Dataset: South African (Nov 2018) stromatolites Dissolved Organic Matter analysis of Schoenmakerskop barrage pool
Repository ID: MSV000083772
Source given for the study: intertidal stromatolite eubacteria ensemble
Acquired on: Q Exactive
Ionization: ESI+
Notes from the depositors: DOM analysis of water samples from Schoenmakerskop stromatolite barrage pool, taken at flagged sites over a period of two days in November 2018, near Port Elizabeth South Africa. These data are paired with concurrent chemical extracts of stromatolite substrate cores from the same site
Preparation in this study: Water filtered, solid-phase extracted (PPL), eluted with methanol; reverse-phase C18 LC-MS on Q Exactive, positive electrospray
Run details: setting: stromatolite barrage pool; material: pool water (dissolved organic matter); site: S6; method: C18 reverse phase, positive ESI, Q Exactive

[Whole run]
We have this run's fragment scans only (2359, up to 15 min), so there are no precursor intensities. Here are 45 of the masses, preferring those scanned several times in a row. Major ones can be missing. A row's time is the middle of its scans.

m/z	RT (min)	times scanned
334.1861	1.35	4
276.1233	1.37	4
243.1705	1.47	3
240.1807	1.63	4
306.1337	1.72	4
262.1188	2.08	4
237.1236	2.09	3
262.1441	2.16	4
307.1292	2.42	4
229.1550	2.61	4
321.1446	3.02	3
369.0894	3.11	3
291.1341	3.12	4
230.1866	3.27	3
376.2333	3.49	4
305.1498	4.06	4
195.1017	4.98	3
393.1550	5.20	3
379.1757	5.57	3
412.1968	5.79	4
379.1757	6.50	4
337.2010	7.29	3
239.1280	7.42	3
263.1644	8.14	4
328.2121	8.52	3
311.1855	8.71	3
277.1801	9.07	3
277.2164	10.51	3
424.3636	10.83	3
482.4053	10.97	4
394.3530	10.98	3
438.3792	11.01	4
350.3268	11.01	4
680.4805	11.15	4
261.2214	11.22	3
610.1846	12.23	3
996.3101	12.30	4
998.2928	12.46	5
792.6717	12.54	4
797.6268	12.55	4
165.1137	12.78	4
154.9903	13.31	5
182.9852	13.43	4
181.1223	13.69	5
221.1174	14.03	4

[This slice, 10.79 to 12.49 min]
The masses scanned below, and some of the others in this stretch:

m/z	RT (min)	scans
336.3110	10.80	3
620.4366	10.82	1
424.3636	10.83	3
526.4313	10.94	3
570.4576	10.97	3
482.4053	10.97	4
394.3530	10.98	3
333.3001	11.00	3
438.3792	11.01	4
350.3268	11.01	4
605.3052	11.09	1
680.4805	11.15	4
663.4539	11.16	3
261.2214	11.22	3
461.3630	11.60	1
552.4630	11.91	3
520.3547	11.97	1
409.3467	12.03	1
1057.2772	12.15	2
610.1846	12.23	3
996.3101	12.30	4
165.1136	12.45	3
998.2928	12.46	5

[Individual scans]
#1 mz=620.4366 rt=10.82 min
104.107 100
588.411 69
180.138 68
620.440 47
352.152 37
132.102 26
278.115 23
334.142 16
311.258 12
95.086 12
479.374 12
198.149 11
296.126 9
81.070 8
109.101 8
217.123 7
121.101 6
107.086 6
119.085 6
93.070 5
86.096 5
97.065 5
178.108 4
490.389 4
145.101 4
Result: Ion formula probably C32H62NO10+. Another ion of the same compound would help confirm this. (p = 0.61).
Annotated peaks:
m/z 620.440 C32H62NO10+ (precursor)
m/z 588.411 C31H58NO9+ loss of CH4O
m/z 490.389 C30H52NO4+
m/z 479.374 C29H51O5+
m/z 334.142 C18H22O6+•
m/z 311.258 C19H35O3+
m/z 278.115 C15H18O5+•
m/z 217.123 C14H17O2+
m/z 198.149 C11H20NO2+
m/z 180.138 C11H18NO+
m/z 178.108 C7H16NO4+
m/z 145.101 C11H13+
m/z 132.102 C6H14NO2+
m/z 119.085 C9H11+
m/z 109.101 C8H13+
m/z 107.086 C8H11+
m/z 104.107 C5H14NO+
m/z 97.065 C6H9O+
m/z 95.086 C7H11+
m/z 93.070 C7H9+
m/z 86.096 C5H12N+
m/z 81.070 C6H9+

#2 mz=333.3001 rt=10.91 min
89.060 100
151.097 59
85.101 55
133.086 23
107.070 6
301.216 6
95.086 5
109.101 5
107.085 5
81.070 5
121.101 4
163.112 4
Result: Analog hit: Triethylene Glycol Monododecyl Ether | CCCCCCCCCCCCOCCOCCOCCO | [M+H]+ | delta +14.0157 | +CH2. Formula C19H40O4, [M+H]+. The link is tentative.
Annotated peaks:
m/z 151.097 C6H15O4+
m/z 107.070 C4H11O3+
m/z 85.101 C6H13+

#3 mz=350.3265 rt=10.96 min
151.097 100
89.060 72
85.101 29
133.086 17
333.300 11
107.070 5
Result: Comes out with scan 2, and together they fit one molecule, C19H40O4, as [M+H]+ there and [M+NH4]+ here. [M+NH4]+ of C19H40O4; a weak lead is 2-[2-(2-tridecoxyethoxy)ethoxy]ethanol, CCCCCCCCCCCCCOCCOCCOCCO or something close to it. (p = 0.57). Class: Organooxygen compounds.
Annotated peaks:
m/z 333.300 C19H41O4+ loss of NH3
m/z 151.097 C6H15O4+
m/z 107.070 C4H11O3+
m/z 85.101 C6H13+

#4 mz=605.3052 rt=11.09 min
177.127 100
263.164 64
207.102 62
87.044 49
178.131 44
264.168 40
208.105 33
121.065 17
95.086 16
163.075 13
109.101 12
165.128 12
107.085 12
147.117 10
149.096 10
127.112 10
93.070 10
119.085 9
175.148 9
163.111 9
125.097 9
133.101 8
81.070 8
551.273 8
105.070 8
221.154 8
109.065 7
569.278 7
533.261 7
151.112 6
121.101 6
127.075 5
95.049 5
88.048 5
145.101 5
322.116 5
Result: Ion formula probably C30H54BrO7+. (p = 0.58).
Structure candidates for C30H53BrO7 [M+H]+, most likely first:
Thyrsiferol, CC(C)(O)C1CCC(C)(C(O)CCC(C)(O)C2CCC3OC(C4(C)CCC(Br)C(C)(C)O4)CCC3(C)O2)O1, p=0.12
Aurilol, CC(C)(O)C(O)CCC(C)(O)C1CCC(C)(C2CCC(C3(C)CCC4OC(C)(C)C(Br)CCC4(C)O3)O2)O1, p=0.04
CC(C)(O)C(O)CCC(C)(O)C1CCC(C)(C2CCC3OC(C4(C)CCC(Br)C(C)(C)O4)CCC3(C)O2)O1, p=0.03
not listed, p=0.81
Annotated peaks:
m/z 551.273 C30H48BrO4+ loss of 3 H2O
m/z 533.261 C30H46BrO3+
m/z 263.164 C16H23O3+
m/z 221.154 C14H21O2+
m/z 207.102 C12H15O3+
m/z 177.127 C12H17O+
m/z 175.148 C13H19+
m/z 165.128 C11H17O+
m/z 163.111 C11H15O+
m/z 163.075 C10H11O2+
m/z 151.112 C10H15O+
m/z 149.096 C10H13O+
m/z 147.117 C11H15+
m/z 145.101 C11H13+
m/z 127.112 C8H15O+
m/z 127.075 C7H11O2+
m/z 125.097 C8H13O+
m/z 121.065 C8H9O+
m/z 119.085 C9H11+
m/z 109.101 C8H13+
m/z 109.065 C7H9O+
m/z 107.085 C8H11+
m/z 105.070 C8H9+
m/z 95.086 C7H11+
m/z 95.049 C6H7O+
m/z 93.070 C7H9+
m/z 87.044 C4H7O2+
m/z 81.070 C6H9+

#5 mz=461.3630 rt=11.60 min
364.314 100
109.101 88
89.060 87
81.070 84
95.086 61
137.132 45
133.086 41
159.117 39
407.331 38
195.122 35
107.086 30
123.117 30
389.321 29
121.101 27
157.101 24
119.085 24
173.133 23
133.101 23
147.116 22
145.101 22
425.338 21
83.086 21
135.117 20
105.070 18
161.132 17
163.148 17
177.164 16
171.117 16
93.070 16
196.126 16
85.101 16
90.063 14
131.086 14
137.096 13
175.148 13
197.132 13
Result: Ion formula probably C29H49O4+. (p = 0.87).
Structure candidates for C29H48O4 [M+H]+, most likely first:
Lexacalcitol, C=C1C(=CC=C2CCCC3(C)C2CCC3C(C)OCCCC(O)(CC)CC)CC(O)CC1O, p=0.24
not listed, p=0.76
Annotated peaks:
m/z 407.331 C29H43O+ loss of 3 H2O
m/z 389.321 C29H41+
m/z 197.132 C15H17+
m/z 177.164 C13H21+
m/z 175.148 C13H19+
m/z 173.133 C13H17+
m/z 171.117 C13H15+
m/z 163.148 C12H19+
m/z 161.132 C12H17+
m/z 159.117 C12H15+
m/z 157.101 C12H13+
m/z 147.116 C11H15+
m/z 145.101 C11H13+
m/z 137.132 C10H17+
m/z 137.096 C9H13O+
m/z 135.117 C10H15+
m/z 131.086 C10H11+
m/z 123.117 C9H15+
m/z 119.085 C9H11+
m/z 109.101 C8H13+
m/z 107.086 C8H11+
m/z 105.070 C8H9+
m/z 95.086 C7H11+
m/z 93.070 C7H9+
m/z 85.101 C6H13+
m/z 83.086 C6H11+
m/z 81.070 C6H9+

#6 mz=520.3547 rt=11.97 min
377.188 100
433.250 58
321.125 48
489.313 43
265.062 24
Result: Mass differences fit CH5N to 489.313. Tentative formulas, best first: C30H51NO4P+, score 0.22. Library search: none.

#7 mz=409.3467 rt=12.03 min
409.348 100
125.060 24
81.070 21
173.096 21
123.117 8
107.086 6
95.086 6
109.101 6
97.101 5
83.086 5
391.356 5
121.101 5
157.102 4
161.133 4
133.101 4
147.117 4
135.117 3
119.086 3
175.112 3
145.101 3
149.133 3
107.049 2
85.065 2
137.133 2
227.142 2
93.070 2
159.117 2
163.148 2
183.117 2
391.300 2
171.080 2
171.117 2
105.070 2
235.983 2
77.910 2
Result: Ion formula C29H45O+; adduct and structure open. (p = 0.95). Class: Steroids and steroid derivatives.
Annotated peaks:
m/z 409.348 C29H45O+ (precursor)
m/z 183.117 C14H15+
m/z 175.112 C12H15O+
m/z 173.096 C12H13O+
m/z 171.117 C13H15+
m/z 171.080 C12H11O+
m/z 163.148 C12H19+
m/z 161.133 C12H17+
m/z 159.117 C12H15+
m/z 157.102 C12H13+
m/z 149.133 C11H17+
m/z 147.117 C11H15+
m/z 145.101 C11H13+
m/z 137.133 C10H17+
m/z 135.117 C10H15+
m/z 123.117 C9H15+
m/z 119.086 C9H11+
m/z 109.101 C8H13+
m/z 107.086 C8H11+
m/z 107.049 C7H7O+
m/z 105.070 C8H9+
m/z 97.101 C7H13+
m/z 95.086 C7H11+
m/z 93.070 C7H9+
m/z 85.065 C5H9O+
m/z 83.086 C6H11+
m/z 81.070 C6H9+

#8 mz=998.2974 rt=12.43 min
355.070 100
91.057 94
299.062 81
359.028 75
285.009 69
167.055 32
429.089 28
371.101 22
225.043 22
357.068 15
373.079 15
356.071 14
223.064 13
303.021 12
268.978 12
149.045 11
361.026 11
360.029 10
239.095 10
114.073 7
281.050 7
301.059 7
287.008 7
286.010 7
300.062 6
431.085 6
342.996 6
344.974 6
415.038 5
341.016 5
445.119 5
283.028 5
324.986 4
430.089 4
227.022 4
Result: Reads as siloxane background ion. (p = 0.95)

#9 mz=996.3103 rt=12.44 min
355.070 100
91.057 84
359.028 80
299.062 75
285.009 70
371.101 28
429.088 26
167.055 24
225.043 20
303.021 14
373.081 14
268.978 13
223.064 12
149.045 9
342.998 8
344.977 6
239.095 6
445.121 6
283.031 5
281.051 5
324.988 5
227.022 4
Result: Reads as siloxane background ion. (p = 0.95)

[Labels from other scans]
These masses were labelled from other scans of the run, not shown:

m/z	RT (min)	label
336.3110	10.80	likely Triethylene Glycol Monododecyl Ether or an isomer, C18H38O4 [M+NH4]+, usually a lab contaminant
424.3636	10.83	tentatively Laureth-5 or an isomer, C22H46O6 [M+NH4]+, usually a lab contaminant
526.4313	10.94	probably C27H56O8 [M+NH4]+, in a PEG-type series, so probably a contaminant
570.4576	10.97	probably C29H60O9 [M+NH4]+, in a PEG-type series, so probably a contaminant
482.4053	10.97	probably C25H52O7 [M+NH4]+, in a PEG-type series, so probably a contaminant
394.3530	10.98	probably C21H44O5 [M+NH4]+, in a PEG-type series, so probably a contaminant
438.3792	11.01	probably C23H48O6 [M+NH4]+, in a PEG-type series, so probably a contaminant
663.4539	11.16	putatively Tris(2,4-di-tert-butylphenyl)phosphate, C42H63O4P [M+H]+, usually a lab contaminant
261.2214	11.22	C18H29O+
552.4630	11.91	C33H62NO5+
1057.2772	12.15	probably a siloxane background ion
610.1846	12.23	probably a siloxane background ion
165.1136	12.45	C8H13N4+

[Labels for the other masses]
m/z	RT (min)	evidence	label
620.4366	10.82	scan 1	tentatively C32H62NO10+
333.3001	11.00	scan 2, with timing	probably [M+H]+ of the molecule that gives 350.3268 (tentatively 2-[2-(2-tridecoxyethoxy)ethoxy]ethanol or an isomer), usually a lab contaminant
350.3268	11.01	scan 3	tentatively 2-[2-(2-tridecoxyethoxy)ethoxy]ethanol or an isomer, C19H40O4 [M+NH4]+, usually a lab contaminant
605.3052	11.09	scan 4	tentatively C30H54BrO7+
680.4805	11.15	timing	probably [M+NH4]+ of the molecule that gives 663.4539 (putatively Tris(2,4-di-tert-butylphenyl)phosphate), usually a lab contaminant
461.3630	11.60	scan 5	tentatively C29H49O4+
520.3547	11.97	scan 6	unlabelled
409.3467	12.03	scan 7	C29H45O+
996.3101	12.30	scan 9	probably a siloxane background ion
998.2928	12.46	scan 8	probably a siloxane background ion

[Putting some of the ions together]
- At 11.01 min, 2 masses probably come from one molecule, tentatively 2-[2-(2-tridecoxyethoxy)ethoxy]ethanol or an isomer (C19H40O4), usually a lab contaminant: 350.3268 [M+NH4]+ and 333.3001 [M+H]+.
- At 11.16 min, 2 masses probably come from one molecule, putatively Tris(2,4-di-tert-butylphenyl)phosphate (C42H63O4P), usually a lab contaminant: 663.4539 [M+H]+ and 680.4805 [M+NH4]+.